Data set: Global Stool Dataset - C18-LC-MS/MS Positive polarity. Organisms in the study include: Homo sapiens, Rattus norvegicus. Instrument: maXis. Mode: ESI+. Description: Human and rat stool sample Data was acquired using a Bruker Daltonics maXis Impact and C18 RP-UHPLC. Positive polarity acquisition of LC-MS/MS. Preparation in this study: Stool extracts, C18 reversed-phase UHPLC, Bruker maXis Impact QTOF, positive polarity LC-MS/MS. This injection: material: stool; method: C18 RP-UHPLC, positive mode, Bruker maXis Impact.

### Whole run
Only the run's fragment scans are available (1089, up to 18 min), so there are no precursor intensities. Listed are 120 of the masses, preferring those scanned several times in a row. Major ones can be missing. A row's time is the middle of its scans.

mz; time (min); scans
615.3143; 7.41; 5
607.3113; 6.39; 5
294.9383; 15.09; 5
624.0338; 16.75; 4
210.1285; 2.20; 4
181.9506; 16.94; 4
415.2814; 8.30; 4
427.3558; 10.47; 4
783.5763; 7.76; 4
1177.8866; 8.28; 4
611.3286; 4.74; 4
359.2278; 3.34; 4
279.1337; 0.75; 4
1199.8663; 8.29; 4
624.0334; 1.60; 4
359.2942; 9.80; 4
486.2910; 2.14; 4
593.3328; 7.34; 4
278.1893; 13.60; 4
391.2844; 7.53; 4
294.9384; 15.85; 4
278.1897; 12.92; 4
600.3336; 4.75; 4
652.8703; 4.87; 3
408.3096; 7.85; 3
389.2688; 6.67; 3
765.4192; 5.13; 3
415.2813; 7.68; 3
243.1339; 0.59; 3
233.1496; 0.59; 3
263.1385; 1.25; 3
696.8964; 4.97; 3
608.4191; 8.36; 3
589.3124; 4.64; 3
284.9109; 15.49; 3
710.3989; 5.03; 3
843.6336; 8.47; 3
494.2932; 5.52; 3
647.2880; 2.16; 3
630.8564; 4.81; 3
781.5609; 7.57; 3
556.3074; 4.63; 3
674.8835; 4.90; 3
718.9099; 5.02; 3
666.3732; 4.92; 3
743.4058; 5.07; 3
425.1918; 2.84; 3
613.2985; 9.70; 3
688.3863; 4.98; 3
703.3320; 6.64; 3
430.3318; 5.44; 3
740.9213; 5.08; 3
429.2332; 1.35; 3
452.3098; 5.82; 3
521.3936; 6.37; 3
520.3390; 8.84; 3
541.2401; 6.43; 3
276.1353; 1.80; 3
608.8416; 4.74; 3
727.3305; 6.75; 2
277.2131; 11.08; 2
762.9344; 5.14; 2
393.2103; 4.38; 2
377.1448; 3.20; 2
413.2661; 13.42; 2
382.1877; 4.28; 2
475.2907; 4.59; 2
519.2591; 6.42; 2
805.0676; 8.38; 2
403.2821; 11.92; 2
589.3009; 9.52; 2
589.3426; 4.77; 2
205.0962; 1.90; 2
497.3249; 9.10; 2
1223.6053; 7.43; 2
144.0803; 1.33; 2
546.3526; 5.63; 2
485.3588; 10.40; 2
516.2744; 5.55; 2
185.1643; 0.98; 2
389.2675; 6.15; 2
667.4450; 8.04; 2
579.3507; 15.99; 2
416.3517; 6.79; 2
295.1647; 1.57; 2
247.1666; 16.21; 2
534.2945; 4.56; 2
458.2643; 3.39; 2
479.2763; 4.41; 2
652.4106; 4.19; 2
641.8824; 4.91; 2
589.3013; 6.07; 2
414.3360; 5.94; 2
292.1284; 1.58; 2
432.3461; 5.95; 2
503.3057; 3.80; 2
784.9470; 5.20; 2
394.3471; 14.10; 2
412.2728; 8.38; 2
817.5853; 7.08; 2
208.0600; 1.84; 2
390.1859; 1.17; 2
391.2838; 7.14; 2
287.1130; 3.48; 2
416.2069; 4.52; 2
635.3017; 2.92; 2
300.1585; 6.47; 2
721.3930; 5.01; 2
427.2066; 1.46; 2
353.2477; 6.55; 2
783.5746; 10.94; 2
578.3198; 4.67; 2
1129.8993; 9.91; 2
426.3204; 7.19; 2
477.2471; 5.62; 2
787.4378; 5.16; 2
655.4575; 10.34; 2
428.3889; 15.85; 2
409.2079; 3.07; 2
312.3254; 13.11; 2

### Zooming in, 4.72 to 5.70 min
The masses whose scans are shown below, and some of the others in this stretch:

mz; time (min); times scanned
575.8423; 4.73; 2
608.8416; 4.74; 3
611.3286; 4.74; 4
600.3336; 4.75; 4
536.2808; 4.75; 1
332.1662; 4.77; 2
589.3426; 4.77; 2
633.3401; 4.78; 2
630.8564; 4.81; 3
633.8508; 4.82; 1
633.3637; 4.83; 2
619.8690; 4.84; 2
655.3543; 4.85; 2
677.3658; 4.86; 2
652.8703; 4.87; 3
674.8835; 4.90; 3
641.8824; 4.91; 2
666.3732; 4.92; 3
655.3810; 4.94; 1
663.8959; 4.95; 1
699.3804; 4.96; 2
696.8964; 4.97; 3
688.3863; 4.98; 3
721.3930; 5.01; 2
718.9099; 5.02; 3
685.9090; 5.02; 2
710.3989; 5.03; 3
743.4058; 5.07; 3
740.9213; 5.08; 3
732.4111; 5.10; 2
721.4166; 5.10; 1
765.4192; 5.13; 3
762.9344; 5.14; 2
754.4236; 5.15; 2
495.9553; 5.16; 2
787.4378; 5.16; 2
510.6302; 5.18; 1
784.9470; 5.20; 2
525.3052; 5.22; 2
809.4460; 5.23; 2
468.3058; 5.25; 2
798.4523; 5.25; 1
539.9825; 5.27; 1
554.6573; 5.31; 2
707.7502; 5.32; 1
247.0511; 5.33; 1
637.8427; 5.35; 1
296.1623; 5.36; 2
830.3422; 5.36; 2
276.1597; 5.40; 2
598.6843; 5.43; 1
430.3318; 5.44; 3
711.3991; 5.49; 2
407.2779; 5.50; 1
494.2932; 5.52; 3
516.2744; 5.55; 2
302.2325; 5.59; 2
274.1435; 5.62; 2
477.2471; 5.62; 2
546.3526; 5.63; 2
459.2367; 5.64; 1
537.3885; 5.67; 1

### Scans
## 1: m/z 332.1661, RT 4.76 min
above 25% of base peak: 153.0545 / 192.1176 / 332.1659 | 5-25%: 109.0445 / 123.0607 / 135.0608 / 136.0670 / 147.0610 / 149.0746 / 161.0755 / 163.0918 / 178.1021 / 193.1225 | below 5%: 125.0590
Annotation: [M+H]+ of C19H22FNO3; best candidate, uncertain: COc1cc(OCC2CNCCC2c2ccc(F)cc2)ccc1O. Confidence 0.60. Likely class: Piperidines.
Candidates for C19H22FNO3 [M+H]+, with the chance of each:
COc1cc(OCC2CNCCC2c2ccc(F)cc2)ccc1O 0.60
COc1ccc(OCC2CNCCC2c2ccc(F)cc2)cc1O 0.13
none of these 0.27
Annotated peaks:
109.0445 = C7H6F+
123.0607 = C8H8F+
125.0590 = C7H9O2+
135.0608 = C9H8F+
147.0610 = C10H8F+
153.0545 = C8H9O3+
161.0755 = C11H10F+
163.0918 = C11H12F+
178.1021 = C11H13FN+
192.1176 = C12H15FN+
332.1659 = precursor

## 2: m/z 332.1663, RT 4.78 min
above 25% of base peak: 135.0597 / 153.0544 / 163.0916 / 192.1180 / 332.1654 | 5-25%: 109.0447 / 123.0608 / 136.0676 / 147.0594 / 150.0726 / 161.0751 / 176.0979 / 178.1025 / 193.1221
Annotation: [M+H]+ of C19H22FNO3; best candidate, uncertain: COc1cc(OCC2CNCCC2c2ccc(F)cc2)ccc1O. Confidence 0.60. Likely class: Piperidines.
Candidates for C19H22FNO3 [M+H]+, with the chance of each:
COc1cc(OCC2CNCCC2c2ccc(F)cc2)ccc1O 0.60
COc1ccc(OCC2CNCCC2c2ccc(F)cc2)cc1O 0.13
none of these 0.27
Annotated peaks:
109.0447 = C7H6F+
123.0608 = C8H8F+
135.0597 = C9H8F+
136.0676 = C9H9F+•
147.0594 = C10H8F+
153.0544 = C8H9O3+
161.0751 = C11H10F+
163.0916 = C11H12F+
178.1025 = C11H13FN+
192.1180 = C12H15FN+
332.1654 = precursor

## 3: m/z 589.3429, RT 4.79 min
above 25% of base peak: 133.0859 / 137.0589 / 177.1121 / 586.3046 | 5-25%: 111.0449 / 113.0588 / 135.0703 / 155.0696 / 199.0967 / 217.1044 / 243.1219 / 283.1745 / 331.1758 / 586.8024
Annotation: By mass alone: 133.0859 C6H13O3+. Possible markers: 133.0859 (polyethylene glycol unit).

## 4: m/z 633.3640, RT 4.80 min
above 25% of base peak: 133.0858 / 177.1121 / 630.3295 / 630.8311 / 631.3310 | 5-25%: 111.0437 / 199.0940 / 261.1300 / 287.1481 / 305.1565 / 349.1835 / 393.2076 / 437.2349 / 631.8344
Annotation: By mass alone: 133.0858 C6H13O3+. Possible markers: 133.0858 (polyethylene glycol unit).

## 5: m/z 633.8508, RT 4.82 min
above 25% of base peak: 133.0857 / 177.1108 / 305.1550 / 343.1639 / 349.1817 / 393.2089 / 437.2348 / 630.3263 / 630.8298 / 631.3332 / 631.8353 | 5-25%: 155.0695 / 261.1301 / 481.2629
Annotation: By mass alone: 133.0857 C6H13O3+. Possible markers: 133.0857 (polyethylene glycol unit).

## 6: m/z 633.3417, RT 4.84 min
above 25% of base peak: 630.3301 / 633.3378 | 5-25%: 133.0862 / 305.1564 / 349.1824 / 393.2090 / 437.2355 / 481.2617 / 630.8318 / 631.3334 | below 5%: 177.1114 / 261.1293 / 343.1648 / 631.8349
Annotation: By mass alone: 133.0862 C6H13O3+. Possible markers: 133.0862 (polyethylene glycol unit).

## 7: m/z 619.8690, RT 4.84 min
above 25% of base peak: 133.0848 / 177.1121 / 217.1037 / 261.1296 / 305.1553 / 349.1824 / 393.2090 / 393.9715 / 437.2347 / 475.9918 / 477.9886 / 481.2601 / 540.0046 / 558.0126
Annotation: Likely inorganic or metal-containing ion. This scan alone may not settle the call. Confidence 0.77.

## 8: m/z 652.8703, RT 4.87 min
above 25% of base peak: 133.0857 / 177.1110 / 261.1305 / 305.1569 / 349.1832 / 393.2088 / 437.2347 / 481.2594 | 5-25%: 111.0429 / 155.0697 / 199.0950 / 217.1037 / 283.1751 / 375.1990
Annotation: By mass alone: 133.0857 C6H13O3+. Possible markers: 133.0857 (polyethylene glycol unit).

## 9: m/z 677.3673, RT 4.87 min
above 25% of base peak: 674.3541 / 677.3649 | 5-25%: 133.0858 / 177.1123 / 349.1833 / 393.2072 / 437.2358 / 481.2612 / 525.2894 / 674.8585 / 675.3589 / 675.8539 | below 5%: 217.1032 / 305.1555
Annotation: By mass alone: 133.0858 C6H13O3+. Possible markers: 133.0858 (polyethylene glycol unit).

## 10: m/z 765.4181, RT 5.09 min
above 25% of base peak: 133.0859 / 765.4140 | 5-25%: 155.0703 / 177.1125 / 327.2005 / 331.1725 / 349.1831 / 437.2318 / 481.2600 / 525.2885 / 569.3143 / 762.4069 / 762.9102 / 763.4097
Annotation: By mass alone: 155.0703 C8H11O3+, 133.0859 C6H13O3+. Possible markers: 133.0859 (polyethylene glycol unit).

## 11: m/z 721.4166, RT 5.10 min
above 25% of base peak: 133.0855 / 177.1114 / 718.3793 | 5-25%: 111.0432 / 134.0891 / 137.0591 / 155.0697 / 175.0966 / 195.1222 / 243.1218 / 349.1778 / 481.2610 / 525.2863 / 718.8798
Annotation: Ranked ion formulas (unconfirmed): C39H61O12+ 0.14.

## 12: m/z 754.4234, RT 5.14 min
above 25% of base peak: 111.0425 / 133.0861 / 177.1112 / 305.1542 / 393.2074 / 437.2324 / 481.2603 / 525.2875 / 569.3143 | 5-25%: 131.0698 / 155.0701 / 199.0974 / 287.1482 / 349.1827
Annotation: By mass alone: 155.0701 C8H11O3+, 133.0861 C6H13O3+. Possible markers: 133.0861 (polyethylene glycol unit).

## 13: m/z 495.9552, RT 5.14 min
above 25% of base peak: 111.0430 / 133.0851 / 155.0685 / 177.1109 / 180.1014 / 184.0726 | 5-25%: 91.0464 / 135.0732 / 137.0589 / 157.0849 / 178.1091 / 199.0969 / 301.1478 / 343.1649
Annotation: Unassigned.

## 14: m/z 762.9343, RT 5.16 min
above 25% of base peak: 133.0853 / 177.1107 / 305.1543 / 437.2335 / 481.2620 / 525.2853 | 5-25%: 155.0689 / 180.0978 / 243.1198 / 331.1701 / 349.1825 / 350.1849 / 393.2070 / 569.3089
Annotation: Unassigned.

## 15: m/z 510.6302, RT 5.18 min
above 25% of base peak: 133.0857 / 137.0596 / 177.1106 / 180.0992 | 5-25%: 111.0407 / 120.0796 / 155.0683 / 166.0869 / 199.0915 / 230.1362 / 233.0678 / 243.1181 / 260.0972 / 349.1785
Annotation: By mass alone: 133.0857 C6H13O3+, 120.0796 C8H10N+. Possible markers: 133.0857 (polyethylene glycol unit), 120.0796 (phenylalanine immonium).

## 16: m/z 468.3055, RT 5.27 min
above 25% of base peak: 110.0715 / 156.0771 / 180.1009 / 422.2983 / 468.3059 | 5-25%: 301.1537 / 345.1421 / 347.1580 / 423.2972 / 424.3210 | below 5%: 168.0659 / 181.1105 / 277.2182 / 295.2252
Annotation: Likely formula C24H41N3O6 ([M+H]+, ion C24H42N3O6+). Confidence 0.90.
Annotated peaks:
110.0715 = C5H8N3+
156.0771 = C6H10N3O2+
168.0659 = C8H10NO3+
180.1009 = C10H14NO2+
295.2252 = C18H31O3+
422.2983 = C23H40N3O4+
468.3059 = precursor

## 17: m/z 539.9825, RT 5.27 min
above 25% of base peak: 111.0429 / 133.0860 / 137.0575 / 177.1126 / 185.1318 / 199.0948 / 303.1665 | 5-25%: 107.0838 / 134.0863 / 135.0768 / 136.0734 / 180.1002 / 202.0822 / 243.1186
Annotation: By mass alone: 133.0860 C6H13O3+. Possible markers: 133.0860 (polyethylene glycol unit).

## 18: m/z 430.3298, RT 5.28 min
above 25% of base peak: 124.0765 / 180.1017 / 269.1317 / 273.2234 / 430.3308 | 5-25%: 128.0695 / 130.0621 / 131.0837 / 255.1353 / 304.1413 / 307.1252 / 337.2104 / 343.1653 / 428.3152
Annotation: The ion is C27H44NO3+. This scan alone may not settle the call. Some main peaks are unassigned, so the spectrum may be mixed.

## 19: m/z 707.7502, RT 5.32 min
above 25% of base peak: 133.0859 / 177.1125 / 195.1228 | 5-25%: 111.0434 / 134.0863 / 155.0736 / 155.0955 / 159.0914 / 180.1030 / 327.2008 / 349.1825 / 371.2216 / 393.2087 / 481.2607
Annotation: By mass alone: 159.0914 C10H11N2+, 133.0859 C6H13O3+. Possible markers: 159.0914 (tryptophan immonium), 133.0859 (polyethylene glycol unit).

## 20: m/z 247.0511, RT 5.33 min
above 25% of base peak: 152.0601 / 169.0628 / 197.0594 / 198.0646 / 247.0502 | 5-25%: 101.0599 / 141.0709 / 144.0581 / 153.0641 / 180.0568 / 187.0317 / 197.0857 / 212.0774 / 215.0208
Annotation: Tentative composition C14H12ClO2+.

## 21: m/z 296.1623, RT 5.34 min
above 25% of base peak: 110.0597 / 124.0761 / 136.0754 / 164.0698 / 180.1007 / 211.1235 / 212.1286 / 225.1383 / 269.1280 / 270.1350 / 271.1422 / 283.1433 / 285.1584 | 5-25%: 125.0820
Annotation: By mass alone: 136.0754 C8H10NO+, 124.0761 C7H10NO+. Possible markers: 136.0754 (tyrosine immonium).

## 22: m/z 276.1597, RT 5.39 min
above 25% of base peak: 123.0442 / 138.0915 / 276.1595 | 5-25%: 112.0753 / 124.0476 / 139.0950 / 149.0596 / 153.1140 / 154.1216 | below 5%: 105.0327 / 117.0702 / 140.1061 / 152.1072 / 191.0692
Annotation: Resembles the [M+H]+ spectrum of Piperanine (O=C(C=CCCc1ccc2c(c1)OCO2)N1CCCCC1, m/z 288.1594); the precursor differs by -C. 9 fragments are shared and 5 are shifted. Formula C16H21NO3, [M+H]+. The link is tentative.
Annotated peaks:
112.0753 = C6H10NO+
117.0702 = C9H9+
123.0442 = C7H7O2+
138.0915 = C8H12NO+
140.1061 = C8H14NO+
149.0596 = C9H9O2+
152.1072 = C9H14NO+
154.1216 = C9H16NO+
191.0692 = C11H11O3+
276.1595 = precursor

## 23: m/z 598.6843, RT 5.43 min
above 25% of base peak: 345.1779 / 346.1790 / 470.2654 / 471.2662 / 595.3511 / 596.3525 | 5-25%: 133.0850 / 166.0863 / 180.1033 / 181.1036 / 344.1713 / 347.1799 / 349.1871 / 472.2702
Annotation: No annotation.

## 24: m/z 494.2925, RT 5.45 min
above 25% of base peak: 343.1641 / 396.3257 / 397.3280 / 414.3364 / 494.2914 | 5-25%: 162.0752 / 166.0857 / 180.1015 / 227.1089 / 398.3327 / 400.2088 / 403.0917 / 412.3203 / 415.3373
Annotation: Tentative composition C27H44NO5S+. Confidence 0.80.
Annotated peaks:
162.0752 = C6H12NO4+
166.0857 = C9H12NO2+
180.1015 = C10H14NO2+
227.1089 = C12H19O2S+
396.3257 = C27H42NO+
412.3203 = C27H42NO2+
414.3364 = C27H44NO2+
494.2914 = precursor

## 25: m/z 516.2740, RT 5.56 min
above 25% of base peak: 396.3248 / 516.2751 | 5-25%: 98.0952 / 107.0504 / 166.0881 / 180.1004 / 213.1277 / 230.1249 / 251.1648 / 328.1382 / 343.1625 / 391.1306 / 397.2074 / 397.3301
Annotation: Tentative composition C27H43NNaO5S+. Another ion of the same compound would help confirm this. Confidence 0.67.
Annotated peaks:
98.0952 = C6H12N+
180.1004 = C10H14NO2+
251.1648 = C15H23O3+
396.3248 = C25H43NNaO+
397.2074 = C24H31NO2S+•
516.2751 = precursor

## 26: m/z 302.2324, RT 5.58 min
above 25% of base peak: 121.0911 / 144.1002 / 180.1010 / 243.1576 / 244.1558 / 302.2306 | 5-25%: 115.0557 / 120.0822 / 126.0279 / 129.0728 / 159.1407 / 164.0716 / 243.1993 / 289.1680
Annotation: Tentative composition C16H32NO4+. Some main peaks are unassigned, so the spectrum may be mixed.

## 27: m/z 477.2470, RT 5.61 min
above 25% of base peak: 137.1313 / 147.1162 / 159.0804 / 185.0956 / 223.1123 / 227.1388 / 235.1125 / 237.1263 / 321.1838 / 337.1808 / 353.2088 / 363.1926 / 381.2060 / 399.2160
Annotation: Tentative composition C26H37O8+. Confidence 0.79.
Annotated peaks:
137.1313 = C10H17+
147.1162 = C11H15+
159.0804 = C11H11O+
185.0956 = C13H13O+
223.1123 = C16H15O+
237.1263 = C17H17O+
353.2088 = C23H29O3+
363.1926 = C24H27O3+
381.2060 = C24H29O4+
399.2160 = C24H31O5+

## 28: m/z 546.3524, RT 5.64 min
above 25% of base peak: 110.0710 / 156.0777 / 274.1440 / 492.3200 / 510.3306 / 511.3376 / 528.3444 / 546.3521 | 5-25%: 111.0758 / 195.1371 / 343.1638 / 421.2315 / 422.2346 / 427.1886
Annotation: Likely His-CA, CC(CCC(=O)NC(Cc1cnc[nH]1)C(=O)O)C1CCC2C3C(O)CC4CC(O)CCC4(C)C3CC(O)C12C or a close isomer (C30H47N3O6, [M+H]+). Confidence 0.84. Likely class: Steroids and steroid derivatives.
Candidates for C30H47N3O6 [M+H]+, with the chance of each:
His-CA, CC(CCC(=O)NC(Cc1cnc[nH]1)C(=O)O)C1CCC2C3C(O)CC4CC(O)CCC4(C)C3CC(O)C12C 0.25
CC(CCC(=O)O)C1CCC2C3C(O)CC4CC(NC(Cc5cnc[nH]5)C(=O)O)CCC4(C)C3CC(O)C12C 0.24
CC(CCC(=O)c1ncc(CC(N)C(=O)O)[nH]1)C1CCC2C3C(O)CC4CC(O)CCC4(C)C3CC(O)C12C 0.05
none of these 0.46
Annotated peaks:
110.0710 = C5H8N3+
195.1371 = C12H19O2+
274.1440 = C16H20NO3+
343.1638 = C19H23N2O4+
421.2315 = C22H33N2O6+
492.3200 = C30H42N3O3+
510.3306 = C30H44N3O4+
511.3376 = C30H45N3O4+•
528.3444 = C30H46N3O5+
546.3521 = precursor

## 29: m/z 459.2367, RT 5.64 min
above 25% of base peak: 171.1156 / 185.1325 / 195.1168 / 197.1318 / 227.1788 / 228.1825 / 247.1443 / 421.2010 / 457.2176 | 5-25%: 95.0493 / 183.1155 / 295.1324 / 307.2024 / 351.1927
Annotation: The ion is C26H35O7+. Confidence 0.96.
Annotated peaks:
95.0493 = C6H7O+
171.1156 = C13H15+
183.1155 = C14H15+
185.1325 = C14H17+
195.1168 = C15H15+
197.1318 = C15H17+
227.1788 = C17H23+
295.1324 = C19H19O3+
351.1927 = C23H27O3+

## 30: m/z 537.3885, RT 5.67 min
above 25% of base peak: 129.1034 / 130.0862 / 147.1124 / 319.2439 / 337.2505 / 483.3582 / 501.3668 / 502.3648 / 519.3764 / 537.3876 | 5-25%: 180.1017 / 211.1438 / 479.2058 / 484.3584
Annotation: The ion is C30H53N2O6+. Confidence 1.00. Likely class: Steroids and steroid derivatives.
Candidates for C30H52N2O6 [M+H]+, with the chance of each:
Lys-CA, CC(CCC(=O)NC(CCCCN)C(=O)O)C1CCC2C3C(O)CC4CC(O)CCC4(C)C3CC(O)C12C 0.15
CC(CCC(=O)C(N)(CCCCN)C(=O)O)C1CCC2C3C(O)CC4CC(O)CCC4(C)C3CC(O)C12C 0.04
none of these 0.81
Annotated peaks:
130.0862 = C6H12NO2+
147.1124 = C6H15N2O2+
180.1017 = C10H14NO2+
211.1438 = C11H19N2O2+
483.3582 = C30H47N2O3+
501.3668 = C30H49N2O4+
519.3764 = C30H51N2O5+
537.3876 = precursor

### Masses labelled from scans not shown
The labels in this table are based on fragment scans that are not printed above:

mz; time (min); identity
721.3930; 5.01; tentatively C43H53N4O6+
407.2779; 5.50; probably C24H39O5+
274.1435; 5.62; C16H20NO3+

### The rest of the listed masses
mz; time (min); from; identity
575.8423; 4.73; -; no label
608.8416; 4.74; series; probably a PEG-type polymer or detergent, one of a series 44.026 Da apart in neutral mass
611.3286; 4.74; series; probably a PEG-type polymer or detergent, one of a series 44.026 Da apart in neutral mass
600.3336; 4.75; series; probably a PEG-type polymer or detergent, one of a series 44.026 Da apart in neutral mass
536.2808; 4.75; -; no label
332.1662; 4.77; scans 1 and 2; tentatively COc1cc(OCC2CNCCC2c2ccc(F)cc2)ccc1O, C19H22FNO3 [M+H]+
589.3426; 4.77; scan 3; no label
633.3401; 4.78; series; probably a PEG-type polymer or detergent, one of a series 44.026 Da apart in neutral mass
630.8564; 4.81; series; probably a PEG-type polymer or detergent, one of a series 44.026 Da apart in neutral mass
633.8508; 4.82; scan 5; no label
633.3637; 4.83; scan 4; no label
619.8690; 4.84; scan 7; probably an inorganic or metal-containing ion, in a PEG-type series, so probably a contaminant
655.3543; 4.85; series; probably a PEG-type polymer or detergent, one of a series 44.026 Da apart in neutral mass
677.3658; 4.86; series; probably a PEG-type polymer or detergent, one of a series 44.026 Da apart in neutral mass
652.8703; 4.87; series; probably a PEG-type polymer or detergent, one of a series 44.026 Da apart in neutral mass
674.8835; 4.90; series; probably a PEG-type polymer or detergent, one of a series 44.026 Da apart in neutral mass
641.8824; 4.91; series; probably a PEG-type polymer or detergent, one of a series 44.026 Da apart in neutral mass
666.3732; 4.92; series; probably a PEG-type polymer or detergent, one of a series 44.026 Da apart in neutral mass
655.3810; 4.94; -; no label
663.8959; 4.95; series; probably a PEG-type polymer or detergent, one of a series 44.026 Da apart in neutral mass
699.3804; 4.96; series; probably a PEG-type polymer or detergent, one of a series 44.026 Da apart in neutral mass
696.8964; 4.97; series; probably a PEG-type polymer or detergent, one of a series 44.026 Da apart in neutral mass
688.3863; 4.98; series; probably a PEG-type polymer or detergent, one of a series 44.026 Da apart in neutral mass
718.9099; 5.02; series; probably a PEG-type polymer or detergent, one of a series 44.026 Da apart in neutral mass
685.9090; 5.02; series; probably a PEG-type polymer or detergent, one of a series 44.026 Da apart in neutral mass
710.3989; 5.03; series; probably a PEG-type polymer or detergent, one of a series 44.026 Da apart in neutral mass
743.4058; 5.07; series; probably a PEG-type polymer or detergent, one of a series 44.026 Da apart in neutral mass
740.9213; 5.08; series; probably a PEG-type polymer or detergent, one of a series 44.026 Da apart in neutral mass
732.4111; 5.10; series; probably a PEG-type polymer or detergent, one of a series 44.026 Da apart in neutral mass
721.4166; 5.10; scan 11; no label
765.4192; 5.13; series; probably a PEG-type polymer or detergent, one of a series 44.026 Da apart in neutral mass
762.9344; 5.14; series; probably a PEG-type polymer or detergent, one of a series 44.026 Da apart in neutral mass
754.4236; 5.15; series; probably a PEG-type polymer or detergent, one of a series 44.026 Da apart in neutral mass
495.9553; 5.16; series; probably a PEG-type polymer or detergent, one of a series 44.026 Da apart in neutral mass
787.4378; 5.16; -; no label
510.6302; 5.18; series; probably a PEG-type polymer or detergent, one of a series 44.026 Da apart in neutral mass
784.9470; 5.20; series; probably a PEG-type polymer or detergent, one of a series 44.026 Da apart in neutral mass
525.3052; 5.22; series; probably a PEG-type polymer or detergent, one of a series 44.026 Da apart in neutral mass
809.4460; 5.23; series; probably a PEG-type polymer or detergent, one of a series 44.026 Da apart in neutral mass
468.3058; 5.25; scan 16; probably C24H41N3O6 [M+H]+
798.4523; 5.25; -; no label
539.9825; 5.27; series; probably a PEG-type polymer or detergent, one of a series 44.026 Da apart in neutral mass
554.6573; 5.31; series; probably a PEG-type polymer or detergent, one of a series 44.026 Da apart in neutral mass
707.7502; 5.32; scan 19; no label
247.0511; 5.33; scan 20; tentatively C14H12ClO2+
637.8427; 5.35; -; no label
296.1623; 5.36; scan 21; no label
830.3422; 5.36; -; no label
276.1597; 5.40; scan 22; probably C16H21NO3 [M+H]+
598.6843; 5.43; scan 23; no label
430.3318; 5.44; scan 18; probably C27H44NO3+ (the spectrum may be mixed)
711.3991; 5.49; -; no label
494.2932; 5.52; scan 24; tentatively C27H44NO5S+
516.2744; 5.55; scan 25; tentatively C27H43NNaO5S+
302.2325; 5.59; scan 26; tentatively C16H32NO4+ (the spectrum may be mixed)
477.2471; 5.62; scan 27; tentatively C26H37O8+
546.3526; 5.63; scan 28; likely His-CA or an isomer, C30H47N3O6 [M+H]+
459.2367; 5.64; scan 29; C26H35O7+
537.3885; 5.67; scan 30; C30H53N2O6+